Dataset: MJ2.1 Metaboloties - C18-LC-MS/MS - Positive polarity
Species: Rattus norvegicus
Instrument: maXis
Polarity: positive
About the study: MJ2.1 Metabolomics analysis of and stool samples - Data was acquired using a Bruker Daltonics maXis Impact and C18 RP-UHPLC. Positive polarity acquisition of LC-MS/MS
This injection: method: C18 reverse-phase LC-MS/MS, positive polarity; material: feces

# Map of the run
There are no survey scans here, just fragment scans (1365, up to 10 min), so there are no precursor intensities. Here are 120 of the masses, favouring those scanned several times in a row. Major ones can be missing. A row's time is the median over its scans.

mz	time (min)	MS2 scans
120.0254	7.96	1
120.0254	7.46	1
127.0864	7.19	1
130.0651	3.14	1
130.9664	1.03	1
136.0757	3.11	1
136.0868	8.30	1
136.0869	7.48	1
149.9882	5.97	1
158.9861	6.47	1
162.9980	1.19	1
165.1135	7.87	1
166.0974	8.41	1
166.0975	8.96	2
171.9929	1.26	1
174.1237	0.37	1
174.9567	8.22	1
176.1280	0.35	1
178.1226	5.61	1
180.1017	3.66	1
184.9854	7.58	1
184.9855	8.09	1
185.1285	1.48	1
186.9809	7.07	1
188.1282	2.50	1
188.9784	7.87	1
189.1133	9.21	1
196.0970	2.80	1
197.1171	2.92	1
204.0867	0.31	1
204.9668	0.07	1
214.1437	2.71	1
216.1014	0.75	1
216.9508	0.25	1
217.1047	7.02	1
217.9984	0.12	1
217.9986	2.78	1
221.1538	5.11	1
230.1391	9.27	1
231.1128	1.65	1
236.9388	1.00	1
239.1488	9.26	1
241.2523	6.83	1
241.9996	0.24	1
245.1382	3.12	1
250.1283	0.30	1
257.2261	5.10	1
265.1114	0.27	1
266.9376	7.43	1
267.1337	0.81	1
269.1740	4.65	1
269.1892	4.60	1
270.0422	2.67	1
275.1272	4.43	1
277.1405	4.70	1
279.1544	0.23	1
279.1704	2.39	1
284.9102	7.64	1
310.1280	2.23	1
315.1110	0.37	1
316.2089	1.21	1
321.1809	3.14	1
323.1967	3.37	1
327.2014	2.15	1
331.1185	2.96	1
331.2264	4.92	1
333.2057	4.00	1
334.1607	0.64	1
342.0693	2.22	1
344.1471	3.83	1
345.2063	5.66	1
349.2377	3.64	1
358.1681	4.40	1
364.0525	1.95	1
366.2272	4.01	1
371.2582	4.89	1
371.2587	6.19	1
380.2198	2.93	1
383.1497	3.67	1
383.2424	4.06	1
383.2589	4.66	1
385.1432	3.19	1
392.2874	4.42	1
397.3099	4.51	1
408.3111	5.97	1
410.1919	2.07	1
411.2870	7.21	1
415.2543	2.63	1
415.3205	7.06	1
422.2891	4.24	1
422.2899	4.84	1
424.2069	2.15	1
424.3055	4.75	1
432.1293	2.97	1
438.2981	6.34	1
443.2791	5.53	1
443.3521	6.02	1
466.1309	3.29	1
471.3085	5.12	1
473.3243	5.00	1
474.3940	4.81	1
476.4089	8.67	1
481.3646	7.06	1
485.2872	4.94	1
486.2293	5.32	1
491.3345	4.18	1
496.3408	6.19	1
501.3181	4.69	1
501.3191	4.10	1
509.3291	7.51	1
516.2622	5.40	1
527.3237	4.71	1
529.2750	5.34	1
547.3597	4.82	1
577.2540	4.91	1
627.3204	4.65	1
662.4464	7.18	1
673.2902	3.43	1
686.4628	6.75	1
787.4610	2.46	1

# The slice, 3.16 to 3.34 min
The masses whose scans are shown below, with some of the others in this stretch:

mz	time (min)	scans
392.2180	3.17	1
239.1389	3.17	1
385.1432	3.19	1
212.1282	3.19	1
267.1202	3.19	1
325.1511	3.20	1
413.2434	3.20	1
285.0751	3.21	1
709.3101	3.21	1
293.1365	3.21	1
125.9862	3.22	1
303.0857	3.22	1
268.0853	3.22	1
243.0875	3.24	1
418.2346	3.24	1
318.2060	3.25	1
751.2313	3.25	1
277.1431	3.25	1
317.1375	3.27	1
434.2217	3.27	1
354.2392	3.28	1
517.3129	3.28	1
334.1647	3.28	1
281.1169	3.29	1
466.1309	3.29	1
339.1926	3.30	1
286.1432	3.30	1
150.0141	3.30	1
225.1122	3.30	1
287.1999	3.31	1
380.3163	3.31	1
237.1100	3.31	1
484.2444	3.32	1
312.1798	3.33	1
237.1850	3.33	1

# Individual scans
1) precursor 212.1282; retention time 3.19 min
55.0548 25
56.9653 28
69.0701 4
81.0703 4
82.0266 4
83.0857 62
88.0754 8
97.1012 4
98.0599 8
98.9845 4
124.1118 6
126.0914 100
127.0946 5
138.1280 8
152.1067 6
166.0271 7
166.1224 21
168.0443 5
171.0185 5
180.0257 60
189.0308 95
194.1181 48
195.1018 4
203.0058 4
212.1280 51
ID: Ion formula C11H18NO3+; adduct and structure open.
Assigned peaks: 212.1280: precursor | 195.1018: C11H15O3+ (NH3 lost) | 194.1181: C11H16NO2+ (H2O lost) | 166.1224: C10H16NO+ (CH2O2 lost) | 152.1067: C9H14NO+ (C2H4O2 lost) | 138.1280: C9H16N+ (C2H2O3 lost) | 126.0914: C7H12NO+ (C4H6O2 lost) | 124.1118: C8H14N+ (C3H4O3 lost) | 98.0599: C5H8NO+ | 97.1012: C7H13+ | 88.0754: C4H10NO+ | 83.0857: C6H11+ | 69.0701: C5H9+ | 55.0548: C4H7+

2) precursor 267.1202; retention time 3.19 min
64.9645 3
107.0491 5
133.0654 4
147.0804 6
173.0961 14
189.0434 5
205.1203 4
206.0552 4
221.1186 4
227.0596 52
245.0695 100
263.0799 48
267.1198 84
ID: Ion formula C12H20NaO5+; adduct and structure open. Another ion of the same compound would help confirm this. Much of the strong signal is not assigned to this ion.

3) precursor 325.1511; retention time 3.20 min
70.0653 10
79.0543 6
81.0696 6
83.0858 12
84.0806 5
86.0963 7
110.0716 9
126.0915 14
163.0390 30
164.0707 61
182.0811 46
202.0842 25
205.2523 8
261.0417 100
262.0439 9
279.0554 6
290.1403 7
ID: Ion formula probably C17H22N2NaO3+. Another ion of the same compound would help confirm this.
Assigned peaks: 202.0842: C10H13NNaO2+ | 182.0811: C9H12NO3+ | 164.0707: C9H10NO2+ | 163.0390: C9H7O3+ | 126.0915: C7H12NO+ | 86.0963: C5H12N+ | 84.0806: C5H10N+ | 83.0858: C6H11+ | 81.0696: C6H9+ | 79.0543: C6H7+ | 70.0653: C4H8N+

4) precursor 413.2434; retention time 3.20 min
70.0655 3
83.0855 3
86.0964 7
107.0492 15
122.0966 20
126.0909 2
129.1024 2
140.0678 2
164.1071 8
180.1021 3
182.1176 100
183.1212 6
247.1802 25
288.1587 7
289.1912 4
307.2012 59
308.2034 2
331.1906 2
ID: Ion formula probably C24H33N2O4+.
Assigned peaks: 307.2012: C17H27N2O3+ | 288.1587: C17H22NO3+ | 247.1802: C15H23N2O+ | 182.1176: C10H16NO2+ | 164.1071: C10H14NO+ | 122.0966: C8H12N+ | 107.0492: C7H7O+ | 86.0964: C5H12N+

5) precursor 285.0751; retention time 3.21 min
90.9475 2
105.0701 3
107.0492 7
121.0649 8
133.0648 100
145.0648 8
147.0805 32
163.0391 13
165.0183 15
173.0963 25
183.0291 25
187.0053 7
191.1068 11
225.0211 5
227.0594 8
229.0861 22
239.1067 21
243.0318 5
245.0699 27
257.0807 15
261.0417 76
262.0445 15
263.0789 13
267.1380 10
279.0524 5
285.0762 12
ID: Ion formula C16H13O5+; adduct and structure open.

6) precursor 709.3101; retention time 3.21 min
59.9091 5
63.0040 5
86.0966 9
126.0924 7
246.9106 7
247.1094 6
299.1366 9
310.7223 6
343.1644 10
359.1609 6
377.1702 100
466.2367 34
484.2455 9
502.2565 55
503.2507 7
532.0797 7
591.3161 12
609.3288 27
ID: By mass alone: 86.0966 C5H12N+. Ranked ion formulas (unconfirmed): C39H46N2NaO9+ 0.12.

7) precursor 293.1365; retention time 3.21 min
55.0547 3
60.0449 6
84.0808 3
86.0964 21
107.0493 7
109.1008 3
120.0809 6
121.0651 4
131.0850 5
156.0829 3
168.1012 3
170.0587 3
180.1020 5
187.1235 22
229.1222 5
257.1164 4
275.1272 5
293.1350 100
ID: Losses from the precursor: H2O to 275.1272, 2 H2O to 257.1164, C6H10O5 to 131.0850. By mass alone: 131.0850 C10H11+, 121.0651 C8H9O+, 120.0809 C8H10N+, 109.1008 C8H13+, 107.0493 C7H7O+, 86.0964 C5H12N+, 84.0808 C5H10N+, 60.0449 C2H6NO+, 55.0547 C4H7+. Commonly read as 120.0809 (phenylalanine immonium), 86.0964 (leucine or isoleucine immonium), though other structures fit.

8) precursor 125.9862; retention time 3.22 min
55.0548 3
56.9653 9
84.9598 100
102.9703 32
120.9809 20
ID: Reads as calcium adduct ion (CaC3H4NO2+).

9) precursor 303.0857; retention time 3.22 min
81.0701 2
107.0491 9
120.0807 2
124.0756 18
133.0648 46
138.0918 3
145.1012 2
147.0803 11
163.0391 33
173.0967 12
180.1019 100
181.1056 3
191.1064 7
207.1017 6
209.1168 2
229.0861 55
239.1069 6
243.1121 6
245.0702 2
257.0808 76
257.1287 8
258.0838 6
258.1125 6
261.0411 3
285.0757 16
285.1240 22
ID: C16H15O6+; most likely C16H14O6 as [M+H]+. No structure assigned.
Chance of each structure for C16H14O6 [M+H]+: marsupsin, COc1cc(O)cc2c1C(=O)C(O)(Cc1ccc(O)cc1)O2, p=0.15 | COc1cc(O)c2c(c1)OC(c1ccc(O)cc1)C(O)C2=O, p=0.04 | not listed, p=0.81
Assigned peaks: 285.0757: C16H13O5+ (H2O lost) | 257.0808: C15H13O4+ (CH2O2 lost) | 229.0861: C14H13O3+ (C2H2O3 lost) | 173.0967: C12H13O+ | 163.0391: C9H7O3+ | 147.0803: C10H11O+ | 133.0648: C9H9O+ | 107.0491: C7H7O+

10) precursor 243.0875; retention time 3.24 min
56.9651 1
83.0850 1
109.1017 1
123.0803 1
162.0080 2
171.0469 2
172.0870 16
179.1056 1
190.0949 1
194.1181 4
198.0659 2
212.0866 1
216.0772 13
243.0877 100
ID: [M+H]+ of C12H10N4O2, probably lumichrome, Cc1cc2nc3[nH]c(=O)[nH]c(=O)c3nc2cc1C. Likely class: Pteridines and derivatives.
Chance of each structure for C12H10N4O2 [M+H]+: lumichrome, Cc1cc2nc3[nH]c(=O)[nH]c(=O)c3nc2cc1C, p=0.89 | not listed, p=0.11
Assigned peaks: 243.0877: precursor | 216.0772: C11H10N3O2+ (HCN lost) | 198.0659: C11H8N3O+ (CH3NO lost) | 172.0870: C10H10N3+ (C2HNO2 lost)

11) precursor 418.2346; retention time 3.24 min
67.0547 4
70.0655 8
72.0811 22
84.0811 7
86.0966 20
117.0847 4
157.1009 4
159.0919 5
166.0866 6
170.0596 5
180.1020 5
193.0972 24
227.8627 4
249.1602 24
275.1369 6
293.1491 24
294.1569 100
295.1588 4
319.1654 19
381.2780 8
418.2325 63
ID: By mass alone: 86.0966 C5H12N+, 84.0811 C5H10N+, 72.0811 C4H10N+, 70.0655 C4H8N+. Commonly read as 86.0966 (leucine or isoleucine immonium), though other structures fit.

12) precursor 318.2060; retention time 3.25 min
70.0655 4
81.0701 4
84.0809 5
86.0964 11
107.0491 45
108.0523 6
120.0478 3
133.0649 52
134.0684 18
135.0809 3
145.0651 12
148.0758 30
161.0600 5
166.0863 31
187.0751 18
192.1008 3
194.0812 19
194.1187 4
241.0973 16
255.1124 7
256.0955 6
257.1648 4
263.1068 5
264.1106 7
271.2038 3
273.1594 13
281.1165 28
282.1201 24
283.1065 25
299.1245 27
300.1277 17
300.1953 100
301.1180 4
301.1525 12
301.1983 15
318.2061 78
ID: Ion formula probably C19H28NO3+.
Assigned peaks: 318.2061: precursor | 300.1953: C19H26NO2+ (H2O lost) | 194.0812: C10H12NO3+ | 187.0751: C12H11O2+ | 166.0863: C9H12NO2+ | 161.0600: C10H9O2+ | 148.0758: C9H10NO+ | 145.0651: C10H9O+ | 133.0649: C9H9O+ | 107.0491: C7H7O+ | 86.0964: C5H12N+ | 84.0809: C5H10N+ | 81.0701: C6H9+

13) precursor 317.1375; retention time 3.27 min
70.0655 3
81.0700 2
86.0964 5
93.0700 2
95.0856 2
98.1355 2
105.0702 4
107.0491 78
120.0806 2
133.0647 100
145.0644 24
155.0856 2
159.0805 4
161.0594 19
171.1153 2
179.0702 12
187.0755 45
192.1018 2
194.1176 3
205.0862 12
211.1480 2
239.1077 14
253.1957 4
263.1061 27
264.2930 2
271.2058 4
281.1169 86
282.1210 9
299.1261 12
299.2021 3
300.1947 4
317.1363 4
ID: Ion formula C18H21O5+; adduct and structure open.
Assigned peaks: 317.1363: precursor | 281.1169: C18H17O3+ (2 H2O lost) | 263.1061: C18H15O2+ (3 H2O lost) | 239.1077: C16H15O2+ (C2H6O3 lost) | 205.0862: C12H13O3+ | 187.0755: C12H11O2+ | 179.0702: C10H11O3+ | 161.0594: C10H9O2+ | 145.0644: C10H9O+ | 133.0647: C9H9O+ | 107.0491: C7H7O+

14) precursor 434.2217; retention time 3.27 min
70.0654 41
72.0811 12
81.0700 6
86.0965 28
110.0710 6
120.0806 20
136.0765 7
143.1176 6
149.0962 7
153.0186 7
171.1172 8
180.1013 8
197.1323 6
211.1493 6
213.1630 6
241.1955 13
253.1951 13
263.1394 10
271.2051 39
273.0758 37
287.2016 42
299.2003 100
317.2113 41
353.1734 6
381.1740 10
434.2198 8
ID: By mass alone: 171.1172 C13H15+, 149.0962 C10H13O+, 136.0765 C8H10NO+, 120.0806 C8H10N+, 110.0710 C5H8N3+, 86.0965 C5H12N+, 81.0700 C6H9+, 72.0811 C4H10N+, 70.0654 C4H8N+. Commonly read as 120.0806 (phenylalanine immonium), 86.0965 (leucine or isoleucine immonium), 70.0654 (proline immonium), though other structures fit.

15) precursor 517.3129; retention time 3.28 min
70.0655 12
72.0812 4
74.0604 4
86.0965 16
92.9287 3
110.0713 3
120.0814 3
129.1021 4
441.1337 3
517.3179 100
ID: By mass alone: 120.0814 C8H10N+, 86.0965 C5H12N+, 74.0604 C3H8NO+, 72.0812 C4H10N+, 70.0655 C4H8N+. Commonly read as 120.0814 (phenylalanine immonium), 86.0965 (leucine or isoleucine immonium), 70.0655 (proline immonium), though other structures fit.

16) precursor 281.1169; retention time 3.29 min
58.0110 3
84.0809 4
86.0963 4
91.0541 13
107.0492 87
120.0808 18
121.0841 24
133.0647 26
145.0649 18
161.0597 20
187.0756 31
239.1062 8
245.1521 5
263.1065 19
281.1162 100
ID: Losses from the precursor: H2O to 263.1065. By mass alone: 120.0808 C8H10N+, 107.0492 C7H7O+, 91.0541 C7H7+. Commonly read as 120.0808 (phenylalanine immonium), 91.0541 (benzyl or tropylium), though other structures fit. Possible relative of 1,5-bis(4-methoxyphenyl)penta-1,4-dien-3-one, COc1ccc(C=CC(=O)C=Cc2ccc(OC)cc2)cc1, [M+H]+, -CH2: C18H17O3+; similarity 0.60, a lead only.

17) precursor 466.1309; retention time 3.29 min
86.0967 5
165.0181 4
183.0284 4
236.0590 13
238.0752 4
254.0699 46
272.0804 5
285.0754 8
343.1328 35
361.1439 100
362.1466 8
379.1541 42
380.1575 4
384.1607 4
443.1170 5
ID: Ranked ion formulas (unconfirmed): C17H28N3O8S2+ 0.17.

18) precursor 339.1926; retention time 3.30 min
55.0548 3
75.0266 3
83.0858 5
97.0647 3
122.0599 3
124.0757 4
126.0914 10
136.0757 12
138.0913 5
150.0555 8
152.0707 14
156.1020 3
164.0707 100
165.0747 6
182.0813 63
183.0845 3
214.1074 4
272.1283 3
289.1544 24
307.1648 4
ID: Ion formula probably C20H28NaO3+. Another ion of the same compound would help confirm this. Much of the strong signal is not assigned to this ion.

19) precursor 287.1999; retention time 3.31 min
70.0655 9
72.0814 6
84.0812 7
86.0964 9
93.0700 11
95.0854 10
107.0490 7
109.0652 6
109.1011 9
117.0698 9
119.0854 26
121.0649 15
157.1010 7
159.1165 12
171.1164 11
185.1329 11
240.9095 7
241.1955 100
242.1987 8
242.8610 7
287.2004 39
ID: C19H27O2+; most likely C19H26O2 as [M+H]+. No structure assigned.
Chance of each structure for C19H26O2 [M+H]+: C=C1CC23CC1CCC2C12CCCC(C)(C(=O)OC1)C2C3 (in silico), p=0.10 | C=CC1=CCC2C(=C1)CCC1C(C)(C(=O)O)CCCC21C, p=0.07 | C=CC1(C)CCC2C(=C3CC4C(C)(C(=O)O)CCCC324)C1, p=0.04 | not listed, p=0.79
Assigned peaks: 287.2004: precursor | 241.1955: C18H25+ (CH2O2 lost) | 185.1329: C14H17+ | 171.1164: C13H15+ | 159.1165: C12H15+ | 157.1010: C12H13+ | 121.0649: C8H9O+ | 119.0854: C9H11+ | 117.0698: C9H9+ | 109.1011: C8H13+ | 109.0652: C7H9O+ | 107.0490: C7H7O+ | 95.0854: C7H11+ | 93.0700: C7H9+

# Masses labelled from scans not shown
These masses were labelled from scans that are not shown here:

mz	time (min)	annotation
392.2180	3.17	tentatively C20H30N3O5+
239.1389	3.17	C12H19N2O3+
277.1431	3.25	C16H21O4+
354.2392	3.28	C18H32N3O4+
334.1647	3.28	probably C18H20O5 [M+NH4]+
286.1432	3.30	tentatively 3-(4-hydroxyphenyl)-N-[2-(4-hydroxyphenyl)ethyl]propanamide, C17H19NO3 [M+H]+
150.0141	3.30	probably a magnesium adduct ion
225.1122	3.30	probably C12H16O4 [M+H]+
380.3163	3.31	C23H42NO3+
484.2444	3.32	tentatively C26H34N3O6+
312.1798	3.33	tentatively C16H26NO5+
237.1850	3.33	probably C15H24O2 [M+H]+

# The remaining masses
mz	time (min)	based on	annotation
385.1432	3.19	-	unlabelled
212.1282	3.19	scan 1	C11H18NO3+
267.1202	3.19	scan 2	probably C12H20NaO5+ (the spectrum may be mixed)
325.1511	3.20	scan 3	tentatively C17H22N2NaO3+
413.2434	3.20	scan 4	tentatively C24H33N2O4+
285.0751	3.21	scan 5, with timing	probably [M+H-H2O]+ of the molecule that gives 303.0857 (C16H14O6)
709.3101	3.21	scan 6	unlabelled
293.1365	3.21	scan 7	unlabelled
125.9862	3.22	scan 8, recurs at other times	probably a calcium adduct ion (perhaps background, or a peak's tail)
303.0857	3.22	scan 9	probably C16H14O6 [M+H]+
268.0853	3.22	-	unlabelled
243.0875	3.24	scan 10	likely lumichrome, C12H10N4O2 [M+H]+
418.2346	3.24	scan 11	unlabelled
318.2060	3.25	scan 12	tentatively C19H28NO3+
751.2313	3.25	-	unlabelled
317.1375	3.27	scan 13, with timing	probably [M+H]+ of the molecule that gives 334.1647 (C18H20O5)
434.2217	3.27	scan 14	unlabelled
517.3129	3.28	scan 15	unlabelled
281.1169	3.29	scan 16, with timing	probably [M+H-2H2O]+ of the molecule that gives 334.1647 (C18H20O5)
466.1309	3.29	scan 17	unlabelled
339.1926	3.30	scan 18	tentatively C20H28NaO3+ (the spectrum may be mixed)
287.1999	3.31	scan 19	probably C19H26O2 [M+H]+
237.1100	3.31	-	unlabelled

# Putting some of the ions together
- At 3.22 min, 2 masses probably come from one molecule, C16H14O6: 303.0857 [M+H]+ and 285.0751 [M+H-H2O]+.
- At 3.28 min, 3 masses probably come from one molecule, C18H20O5: 334.1647 [M+NH4]+, 317.1375 [M+H]+ and 281.1169 [M+H-2H2O]+.